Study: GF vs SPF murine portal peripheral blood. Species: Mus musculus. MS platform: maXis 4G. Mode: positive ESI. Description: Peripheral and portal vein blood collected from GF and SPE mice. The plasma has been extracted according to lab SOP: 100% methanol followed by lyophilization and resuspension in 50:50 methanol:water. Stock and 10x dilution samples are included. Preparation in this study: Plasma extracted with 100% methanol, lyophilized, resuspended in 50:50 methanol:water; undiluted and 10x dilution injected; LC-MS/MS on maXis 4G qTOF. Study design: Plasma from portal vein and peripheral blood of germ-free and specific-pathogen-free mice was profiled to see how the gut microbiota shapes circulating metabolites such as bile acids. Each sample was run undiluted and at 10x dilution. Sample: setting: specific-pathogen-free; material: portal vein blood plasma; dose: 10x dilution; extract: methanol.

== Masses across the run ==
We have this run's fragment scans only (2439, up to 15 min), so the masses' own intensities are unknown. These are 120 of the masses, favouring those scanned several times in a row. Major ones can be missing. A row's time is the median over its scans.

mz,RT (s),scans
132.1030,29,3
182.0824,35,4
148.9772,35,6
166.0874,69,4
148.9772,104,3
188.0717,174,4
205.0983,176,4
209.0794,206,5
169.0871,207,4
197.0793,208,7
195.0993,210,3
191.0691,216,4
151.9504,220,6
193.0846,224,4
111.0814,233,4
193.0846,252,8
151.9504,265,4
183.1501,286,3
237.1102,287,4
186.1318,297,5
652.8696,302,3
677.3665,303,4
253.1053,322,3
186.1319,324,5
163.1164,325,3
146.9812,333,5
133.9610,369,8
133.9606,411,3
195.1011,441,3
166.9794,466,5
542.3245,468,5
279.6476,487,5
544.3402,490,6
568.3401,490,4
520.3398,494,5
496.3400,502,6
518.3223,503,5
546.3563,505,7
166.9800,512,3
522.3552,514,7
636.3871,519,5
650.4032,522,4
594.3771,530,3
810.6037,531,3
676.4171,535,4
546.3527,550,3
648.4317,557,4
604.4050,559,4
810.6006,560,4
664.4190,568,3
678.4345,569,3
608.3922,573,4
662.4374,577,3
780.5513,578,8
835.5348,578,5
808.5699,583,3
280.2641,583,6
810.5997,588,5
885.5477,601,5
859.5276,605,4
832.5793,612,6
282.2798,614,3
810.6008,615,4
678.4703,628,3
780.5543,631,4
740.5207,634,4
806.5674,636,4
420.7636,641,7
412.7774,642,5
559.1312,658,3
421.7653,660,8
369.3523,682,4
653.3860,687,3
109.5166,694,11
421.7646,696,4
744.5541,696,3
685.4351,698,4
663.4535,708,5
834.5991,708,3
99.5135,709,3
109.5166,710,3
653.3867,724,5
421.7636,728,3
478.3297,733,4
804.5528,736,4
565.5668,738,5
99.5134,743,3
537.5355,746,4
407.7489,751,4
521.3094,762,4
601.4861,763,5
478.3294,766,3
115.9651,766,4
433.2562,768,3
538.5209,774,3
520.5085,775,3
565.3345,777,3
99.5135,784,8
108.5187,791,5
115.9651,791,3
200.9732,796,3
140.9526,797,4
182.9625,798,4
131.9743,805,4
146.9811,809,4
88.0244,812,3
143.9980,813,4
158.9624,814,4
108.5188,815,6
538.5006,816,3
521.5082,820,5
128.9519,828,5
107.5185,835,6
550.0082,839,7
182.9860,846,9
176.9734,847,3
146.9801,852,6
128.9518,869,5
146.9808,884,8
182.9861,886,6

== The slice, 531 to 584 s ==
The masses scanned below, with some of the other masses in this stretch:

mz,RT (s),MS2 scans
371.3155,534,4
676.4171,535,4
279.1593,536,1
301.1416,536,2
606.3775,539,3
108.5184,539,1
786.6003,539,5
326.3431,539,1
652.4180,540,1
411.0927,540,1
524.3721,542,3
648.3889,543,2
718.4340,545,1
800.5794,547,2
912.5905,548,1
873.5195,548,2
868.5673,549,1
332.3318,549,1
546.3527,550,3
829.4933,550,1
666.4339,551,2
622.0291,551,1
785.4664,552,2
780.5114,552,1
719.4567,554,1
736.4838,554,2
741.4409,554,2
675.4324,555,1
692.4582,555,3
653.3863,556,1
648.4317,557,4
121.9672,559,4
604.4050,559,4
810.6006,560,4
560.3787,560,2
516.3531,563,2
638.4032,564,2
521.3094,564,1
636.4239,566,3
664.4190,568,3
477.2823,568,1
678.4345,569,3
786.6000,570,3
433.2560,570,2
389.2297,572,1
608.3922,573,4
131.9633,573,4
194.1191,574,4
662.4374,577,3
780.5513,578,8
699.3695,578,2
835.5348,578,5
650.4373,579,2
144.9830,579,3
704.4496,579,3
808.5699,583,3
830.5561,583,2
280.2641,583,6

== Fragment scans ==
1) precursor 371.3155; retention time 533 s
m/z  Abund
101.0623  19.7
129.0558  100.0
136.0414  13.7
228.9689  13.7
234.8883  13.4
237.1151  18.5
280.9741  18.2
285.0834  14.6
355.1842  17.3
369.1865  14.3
Tentative composition C22H43O4+. Much of the strong signal is not assigned to this ion.

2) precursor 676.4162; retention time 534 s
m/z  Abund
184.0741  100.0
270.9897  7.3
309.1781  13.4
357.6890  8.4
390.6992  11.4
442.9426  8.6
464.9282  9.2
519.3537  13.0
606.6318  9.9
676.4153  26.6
Tentatively the lipid PS 28:2 (C34H62NO10P, [M+H]+). A better scan would help confirm this. Confidence 0.69.
Peak formulas, by exact mass: 184.0741: C5H15NO4P+ | 676.4153: precursor

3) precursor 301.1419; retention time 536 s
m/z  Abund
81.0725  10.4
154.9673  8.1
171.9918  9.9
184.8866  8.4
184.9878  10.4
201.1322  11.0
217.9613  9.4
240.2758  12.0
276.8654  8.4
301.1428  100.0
Tentative composition C16H22NaO4+. A better scan would help confirm this.

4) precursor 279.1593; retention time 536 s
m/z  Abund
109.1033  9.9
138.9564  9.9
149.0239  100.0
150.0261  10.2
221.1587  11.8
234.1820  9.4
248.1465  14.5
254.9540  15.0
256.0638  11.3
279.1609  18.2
C16H23O4+; most likely C16H22O4 as [M+H]+. No structure assigned. Confidence 0.92. Likely class: Benzene and substituted derivatives.
Peak formulas, by exact mass: 149.0239: C8H5O3+ (loss of C8H18O) | 279.1609: precursor
Structure candidates for C16H22O4 [M+H]+, most likely first: Octyl hydrogen phthalate, CCCCCCCCOC(=O)c1ccccc1C(=O)O, p=19% | Dibutyl phthalate, CCCCOC(=O)c1ccccc1C(=O)OCCCC, p=9% | 1-O-butyl 2-O-tert-butyl benzene-1,2-dicarboxylate, CCCCOC(=O)c1ccccc1C(=O)OC(C)(C)C, p=6% | other, p=66%

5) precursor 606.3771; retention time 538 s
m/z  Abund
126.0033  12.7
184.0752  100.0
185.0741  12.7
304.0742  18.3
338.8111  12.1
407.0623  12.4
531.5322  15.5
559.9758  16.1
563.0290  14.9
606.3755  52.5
Tentative composition C30H57NO9P+.

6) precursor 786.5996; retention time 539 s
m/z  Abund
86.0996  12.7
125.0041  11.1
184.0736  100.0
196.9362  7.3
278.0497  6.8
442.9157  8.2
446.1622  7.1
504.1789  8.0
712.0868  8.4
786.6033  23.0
Lipid: PC 36:2 (C44H84NO8P, [M+H]+). Only the total of carbons and double bonds is known.
Peak formulas, by exact mass: 184.0736: C5H15NO4P+ | 786.6033: precursor

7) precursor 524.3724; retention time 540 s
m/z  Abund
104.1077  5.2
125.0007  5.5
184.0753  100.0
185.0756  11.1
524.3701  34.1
LPC 18:0, C26H54NO7P, [M+H]+; lysophosphatidylcholine by its class-specific fragments.
Peak formulas, by exact mass: 104.1077: C5H14NO+ | 125.0007: C2H6O4P+ | 184.0753: C5H15NO4P+ | 524.3701: precursor

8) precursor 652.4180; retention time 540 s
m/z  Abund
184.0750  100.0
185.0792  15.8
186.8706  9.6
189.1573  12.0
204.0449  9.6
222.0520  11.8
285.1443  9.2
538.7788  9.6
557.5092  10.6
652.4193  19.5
Tentative composition C32H63NO10P+. Confidence 0.71.
Peak formulas, by exact mass: 184.0750: C5H15NO4P+ | 652.4193: precursor

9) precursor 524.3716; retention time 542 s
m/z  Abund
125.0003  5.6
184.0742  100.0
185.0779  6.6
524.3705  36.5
The ion is C26H55NO7P+. Confidence 1.00.
Peak formulas, by exact mass: 125.0003: C2H6O4P+ | 184.0742: C5H15NO4P+ | 524.3705: precursor

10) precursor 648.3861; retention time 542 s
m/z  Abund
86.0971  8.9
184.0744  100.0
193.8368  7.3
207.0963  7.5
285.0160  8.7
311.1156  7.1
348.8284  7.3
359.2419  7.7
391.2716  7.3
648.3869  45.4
Tentative composition C32H59NO10P+. Confidence 0.79.
Peak formulas, by exact mass: 86.0971: C5H12N+ | 184.0744: C5H15NO4P+ | 285.0160: C11H10O7P+ | 311.1156: C15H19O7+ | 391.2716: C20H39O7+ | 648.3869: precursor

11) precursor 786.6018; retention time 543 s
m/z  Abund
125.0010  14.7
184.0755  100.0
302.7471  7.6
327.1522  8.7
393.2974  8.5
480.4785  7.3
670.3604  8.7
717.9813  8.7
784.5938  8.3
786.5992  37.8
[M+H]+ of PC 36:2, C44H84NO8P (rule-based lipid annotation). Only the total of carbons and double bonds is known.
Peak formulas, by exact mass: 125.0010: C2H6O4P+ | 480.4785: C31H62NO2+ | 786.5992: precursor

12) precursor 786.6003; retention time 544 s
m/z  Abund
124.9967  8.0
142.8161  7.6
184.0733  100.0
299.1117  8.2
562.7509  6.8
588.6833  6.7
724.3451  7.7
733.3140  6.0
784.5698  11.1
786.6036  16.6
phosphatidylcholine; PC 36:2; C44H84NO8P; [M+H]+.
Peak formulas, by exact mass: 184.0733: C5H15NO4P+ | 786.6036: precursor

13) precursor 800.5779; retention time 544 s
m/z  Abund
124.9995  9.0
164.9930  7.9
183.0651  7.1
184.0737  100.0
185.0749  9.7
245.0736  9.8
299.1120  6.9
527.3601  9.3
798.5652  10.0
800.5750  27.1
Likely the lipid PC 36:3;O (C44H82NO9P, [M+H]+). Confidence 0.75.
Peak formulas, by exact mass: 124.9995: C2H6O4P+ | 183.0651: C9H11O4+ | 184.0737: C5H15NO4P+ | 800.5750: precursor

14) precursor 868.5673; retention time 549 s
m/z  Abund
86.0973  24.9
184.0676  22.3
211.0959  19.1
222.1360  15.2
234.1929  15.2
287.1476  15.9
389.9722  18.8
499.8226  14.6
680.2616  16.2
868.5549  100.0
Tentative composition C45H84NNaO11P+. Another ion of the same compound would help confirm this.

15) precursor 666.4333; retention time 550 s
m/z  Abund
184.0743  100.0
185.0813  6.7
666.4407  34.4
Likely the lipid PC 25:1;O2 (C33H64NO10P, [M+H]+). Confidence 0.77.
Peak formulas, by exact mass: 184.0743: C5H15NO4P+ | 185.0813: C9H13O4+ | 666.4407: precursor

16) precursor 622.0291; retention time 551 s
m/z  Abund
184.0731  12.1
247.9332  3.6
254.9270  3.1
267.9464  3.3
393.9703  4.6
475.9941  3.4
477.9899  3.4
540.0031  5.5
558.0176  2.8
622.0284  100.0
Mass differences fit CH2O2 + H2O to 558.0176.

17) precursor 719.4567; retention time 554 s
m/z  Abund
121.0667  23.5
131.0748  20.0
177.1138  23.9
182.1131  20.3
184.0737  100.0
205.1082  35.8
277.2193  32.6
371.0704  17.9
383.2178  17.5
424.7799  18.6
Not annotated.

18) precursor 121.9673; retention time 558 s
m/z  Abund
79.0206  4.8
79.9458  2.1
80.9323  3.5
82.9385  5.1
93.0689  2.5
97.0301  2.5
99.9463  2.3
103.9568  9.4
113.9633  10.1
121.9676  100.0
Reads as inorganic or metal-containing ion. Confidence 0.65.

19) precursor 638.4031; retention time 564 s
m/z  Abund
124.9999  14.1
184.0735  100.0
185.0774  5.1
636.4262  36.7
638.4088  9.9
Tentatively the lipid PC 23:1;O2 (C31H60NO10P, [M+H]+). Confidence 0.81.
Peak formulas, by exact mass: 124.9999: C2H6O4P+ | 184.0735: C5H15NO4P+ | 638.4088: precursor

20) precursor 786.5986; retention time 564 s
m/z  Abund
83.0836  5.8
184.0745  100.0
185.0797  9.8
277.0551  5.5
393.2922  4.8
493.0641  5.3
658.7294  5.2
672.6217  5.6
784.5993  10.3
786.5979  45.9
The ion is C44H85NO8P+. Confidence 0.97.
Peak formulas, by exact mass: 184.0745: C5H15NO4P+ | 786.5979: precursor

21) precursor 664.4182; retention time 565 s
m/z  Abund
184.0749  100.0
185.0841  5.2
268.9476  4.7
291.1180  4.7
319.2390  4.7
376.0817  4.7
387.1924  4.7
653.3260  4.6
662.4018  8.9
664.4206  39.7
Tentative composition C33H63NO10P+. Confidence 0.58.
Peak formulas, by exact mass: 184.0749: C5H15NO4P+ | 291.1180: C23H15+ | 664.4206: precursor

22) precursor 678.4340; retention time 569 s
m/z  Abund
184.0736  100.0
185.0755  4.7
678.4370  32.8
Tentatively the lipid PS 28:1 (C34H64NO10P, [M+H]+). Confidence 0.58.
Peak formulas, by exact mass: 184.0736: C5H15NO4P+ | 678.4370: precursor

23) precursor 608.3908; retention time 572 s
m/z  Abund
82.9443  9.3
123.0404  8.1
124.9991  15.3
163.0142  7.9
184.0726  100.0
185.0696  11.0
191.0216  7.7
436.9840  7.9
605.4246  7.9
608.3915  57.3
Tentative composition C30H59NO9P+. A better scan would help confirm this.

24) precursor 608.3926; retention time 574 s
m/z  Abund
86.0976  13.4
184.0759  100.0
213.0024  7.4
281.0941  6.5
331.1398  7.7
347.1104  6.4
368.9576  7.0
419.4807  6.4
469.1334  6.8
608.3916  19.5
Tentative composition C30H59NO9P+. Confidence 0.81.
Peak formulas, by exact mass: 86.0976: C5H12N+ | 184.0759: C12H10NO+ | 281.0941: C14H18O4P+ | 608.3916: precursor

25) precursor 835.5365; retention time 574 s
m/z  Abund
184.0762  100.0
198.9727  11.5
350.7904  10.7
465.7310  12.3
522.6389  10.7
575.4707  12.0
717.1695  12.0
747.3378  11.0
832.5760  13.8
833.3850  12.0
Not annotated.

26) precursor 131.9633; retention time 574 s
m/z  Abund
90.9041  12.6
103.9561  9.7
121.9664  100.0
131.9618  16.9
Reads as inorganic or metal-containing ion. Confidence 0.80.

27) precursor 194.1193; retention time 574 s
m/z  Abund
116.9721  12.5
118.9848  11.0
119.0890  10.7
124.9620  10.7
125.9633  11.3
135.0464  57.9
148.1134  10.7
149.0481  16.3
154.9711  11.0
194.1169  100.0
Mass differences fit CH2O2 to 148.1134, C3H9N to 135.0464, C2H5NO2 to 119.0890.

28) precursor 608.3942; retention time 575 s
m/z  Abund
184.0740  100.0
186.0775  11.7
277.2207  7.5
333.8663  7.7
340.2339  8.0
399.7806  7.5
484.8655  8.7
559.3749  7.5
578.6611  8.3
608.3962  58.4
Tentative composition C30H59NO9P+. A better scan would help confirm this. Confidence 0.79.
Peak formulas, by exact mass: 184.0740: C5H15NO4P+ | 608.3962: precursor

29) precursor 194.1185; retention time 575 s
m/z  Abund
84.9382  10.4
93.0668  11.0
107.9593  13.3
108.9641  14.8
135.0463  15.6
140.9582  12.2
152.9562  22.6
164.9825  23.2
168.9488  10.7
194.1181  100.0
Tentative composition C11H16NO2+. A better scan would help confirm this. Much of the strong signal is not assigned to this ion.

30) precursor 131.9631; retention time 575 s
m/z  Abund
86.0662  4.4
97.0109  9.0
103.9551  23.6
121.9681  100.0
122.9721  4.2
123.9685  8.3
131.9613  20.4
Reads as inorganic or metal-containing ion. Confidence 0.80.

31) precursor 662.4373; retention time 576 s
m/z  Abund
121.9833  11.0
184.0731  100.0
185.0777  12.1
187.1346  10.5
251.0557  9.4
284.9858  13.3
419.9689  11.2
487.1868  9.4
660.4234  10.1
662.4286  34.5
Tentative composition C34H65NO9P+. Confidence 0.58.
Peak formulas, by exact mass: 187.1346: C10H19O3+ | 251.0557: C12H11O6+

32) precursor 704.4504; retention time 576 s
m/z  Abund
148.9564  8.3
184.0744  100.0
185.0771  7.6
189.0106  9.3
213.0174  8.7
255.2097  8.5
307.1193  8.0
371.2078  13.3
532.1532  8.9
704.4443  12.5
Tentative composition C36H67NO10P+. Confidence 0.83.
Peak formulas, by exact mass: 184.0744: C5H15NO4P+ | 213.0174: C5H10O7P+ | 307.1193: C16H19O6+ | 371.2078: C19H31O7+

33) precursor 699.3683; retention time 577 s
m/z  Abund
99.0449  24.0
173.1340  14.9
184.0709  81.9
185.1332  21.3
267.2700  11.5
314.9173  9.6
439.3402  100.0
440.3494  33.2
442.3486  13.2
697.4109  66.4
No annotation.

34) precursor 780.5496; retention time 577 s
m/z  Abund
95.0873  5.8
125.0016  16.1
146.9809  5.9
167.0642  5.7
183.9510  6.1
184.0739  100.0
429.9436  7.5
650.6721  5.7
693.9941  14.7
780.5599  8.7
Likely the lipid PC 36:5 (C44H78NO8P, [M+H]+). A better scan would help confirm this. Confidence 0.77.
Peak formulas, by exact mass: 184.0739: C5H15NO4P+ | 780.5599: precursor

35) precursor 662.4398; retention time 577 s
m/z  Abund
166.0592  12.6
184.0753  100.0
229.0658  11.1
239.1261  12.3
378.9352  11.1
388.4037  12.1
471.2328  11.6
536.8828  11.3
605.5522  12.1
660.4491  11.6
Likely the lipid PS 28:0 (C34H66NO10P, [M+H-H2O]+).

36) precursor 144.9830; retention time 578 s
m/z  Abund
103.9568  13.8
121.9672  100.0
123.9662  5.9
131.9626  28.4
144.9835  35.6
Tentative composition C5H2N2NaS+. The call may need more than this one scan. Much of the strong signal is not assigned to this ion.

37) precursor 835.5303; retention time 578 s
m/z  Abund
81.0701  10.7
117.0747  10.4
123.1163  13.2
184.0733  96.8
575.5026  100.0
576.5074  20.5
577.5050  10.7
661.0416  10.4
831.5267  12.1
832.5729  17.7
No annotation.

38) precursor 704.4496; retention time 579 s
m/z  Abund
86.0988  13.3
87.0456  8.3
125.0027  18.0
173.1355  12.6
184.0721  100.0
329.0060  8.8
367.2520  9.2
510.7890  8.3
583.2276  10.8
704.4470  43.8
Tentative composition C36H67NO10P+.

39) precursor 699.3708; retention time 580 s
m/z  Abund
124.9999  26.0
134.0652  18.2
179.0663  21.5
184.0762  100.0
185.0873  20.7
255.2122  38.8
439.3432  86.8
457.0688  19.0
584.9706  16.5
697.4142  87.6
Unassigned.

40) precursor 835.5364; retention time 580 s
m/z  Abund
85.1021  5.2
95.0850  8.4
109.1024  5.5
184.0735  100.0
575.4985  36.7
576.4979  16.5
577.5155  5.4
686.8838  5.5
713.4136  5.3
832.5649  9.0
No confident match or formula.

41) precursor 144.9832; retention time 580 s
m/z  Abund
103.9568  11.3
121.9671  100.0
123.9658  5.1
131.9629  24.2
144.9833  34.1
Tentative composition C5H2N2NaS+. The call may need more than this one scan. Much of the strong signal is not assigned to this ion.

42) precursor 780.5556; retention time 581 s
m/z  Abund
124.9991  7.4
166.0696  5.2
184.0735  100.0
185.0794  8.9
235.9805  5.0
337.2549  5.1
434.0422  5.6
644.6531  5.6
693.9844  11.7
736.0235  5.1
phosphatidylcholine; PC 36:5; C44H78NO8P; [M+H]+. Only the total of carbons and double bonds is known.
Peak formulas, by exact mass: 184.0735: C5H15NO4P+ | 337.2549: C24H33O+

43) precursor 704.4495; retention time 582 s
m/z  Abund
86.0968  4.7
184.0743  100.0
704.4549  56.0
C36H67NO10P+; most likely C36H66NO10P as [M+H]+. No structure assigned. Confidence 0.79.
Peak formulas, by exact mass: 86.0968: C5H12N+ | 184.0743: C5H15NO4P+ | 704.4549: precursor

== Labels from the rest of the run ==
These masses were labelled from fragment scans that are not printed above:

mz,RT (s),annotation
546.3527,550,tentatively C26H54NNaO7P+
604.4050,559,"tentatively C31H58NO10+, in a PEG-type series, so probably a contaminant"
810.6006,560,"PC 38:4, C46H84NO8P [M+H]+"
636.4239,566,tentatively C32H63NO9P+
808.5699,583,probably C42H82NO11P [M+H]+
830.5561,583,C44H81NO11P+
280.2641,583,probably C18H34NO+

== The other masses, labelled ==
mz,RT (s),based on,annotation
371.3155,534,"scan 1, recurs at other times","tentatively C22H43O4+ (the spectrum may be mixed) (perhaps background, or a peak's tail)"
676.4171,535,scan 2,"tentatively PS 28:2, C34H62NO10P [M+H]+"
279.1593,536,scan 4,probably C16H22O4 [M+H]+
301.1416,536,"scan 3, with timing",probably [M+Na]+ of the molecule that gives 279.1593 (C16H22O4)
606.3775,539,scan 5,tentatively C30H57NO9P+
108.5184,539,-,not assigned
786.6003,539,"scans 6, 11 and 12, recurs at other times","PC 36:2, C44H84NO8P [M+H]+ (perhaps background, or a peak's tail)"
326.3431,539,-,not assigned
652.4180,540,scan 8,tentatively C32H63NO10P+
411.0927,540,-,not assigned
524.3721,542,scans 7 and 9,"LPC 18:0, C26H54NO7P [M+H]+"
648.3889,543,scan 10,tentatively C32H59NO10P+
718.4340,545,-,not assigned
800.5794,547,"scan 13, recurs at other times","likely PC 36:3;O, C44H82NO9P [M+H]+ (perhaps background, or a peak's tail)"
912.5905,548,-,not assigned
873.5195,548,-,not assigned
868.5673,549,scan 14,tentatively C45H84NNaO11P+
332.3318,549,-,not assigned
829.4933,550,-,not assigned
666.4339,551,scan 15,"likely PC 25:1;O2, C33H64NO10P [M+H]+"
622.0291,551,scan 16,not assigned
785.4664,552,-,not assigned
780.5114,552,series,"likely a PEG-type polymer or detergent, one of a series with steps of C2H4O"
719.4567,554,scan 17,not assigned
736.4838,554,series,"likely a PEG-type polymer or detergent, one of a series with steps of C2H4O"
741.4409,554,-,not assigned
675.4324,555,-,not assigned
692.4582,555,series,"likely a PEG-type polymer or detergent, one of a series with steps of C2H4O"
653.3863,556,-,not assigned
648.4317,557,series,"likely a PEG-type polymer or detergent, one of a series with steps of C2H4O"
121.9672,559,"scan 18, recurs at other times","probably an inorganic or metal-containing ion (perhaps background, or a peak's tail)"
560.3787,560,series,"likely a PEG-type polymer or detergent, one of a series with steps of C2H4O"
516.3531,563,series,"likely a PEG-type polymer or detergent, one of a series with steps of C2H4O"
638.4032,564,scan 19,"tentatively PC 23:1;O2, C31H60NO10P [M+H]+"
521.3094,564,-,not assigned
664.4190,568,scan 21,tentatively C33H63NO10P+
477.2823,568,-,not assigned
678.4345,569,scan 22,"tentatively PS 28:1, C34H64NO10P [M+H]+"
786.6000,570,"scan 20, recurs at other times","C44H85NO8P+ (perhaps background, or a peak's tail)"
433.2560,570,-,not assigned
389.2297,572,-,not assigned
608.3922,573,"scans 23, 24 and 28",tentatively C30H59NO9P+
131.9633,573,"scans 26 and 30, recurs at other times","probably an inorganic or metal-containing ion (perhaps background, or a peak's tail)"
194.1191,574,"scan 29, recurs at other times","tentatively C11H16NO2+ (the spectrum may be mixed) (perhaps background, or a peak's tail)"
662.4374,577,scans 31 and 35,"likely PS 28:0, C34H66NO10P [M+H-H2O]+"
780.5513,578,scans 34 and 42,"likely PC 36:5, C44H78NO8P [M+H]+"
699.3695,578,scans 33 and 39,not assigned
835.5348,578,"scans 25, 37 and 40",not assigned
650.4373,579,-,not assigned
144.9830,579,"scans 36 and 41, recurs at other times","tentatively C5H2N2NaS+ (the spectrum may be mixed) (perhaps background, or a peak's tail)"
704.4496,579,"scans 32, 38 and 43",probably C36H66NO10P [M+H]+

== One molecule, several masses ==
- At 536 s, 2 masses probably come from one molecule, C16H22O4: 279.1593 [M+H]+ and 301.1416 [M+Na]+.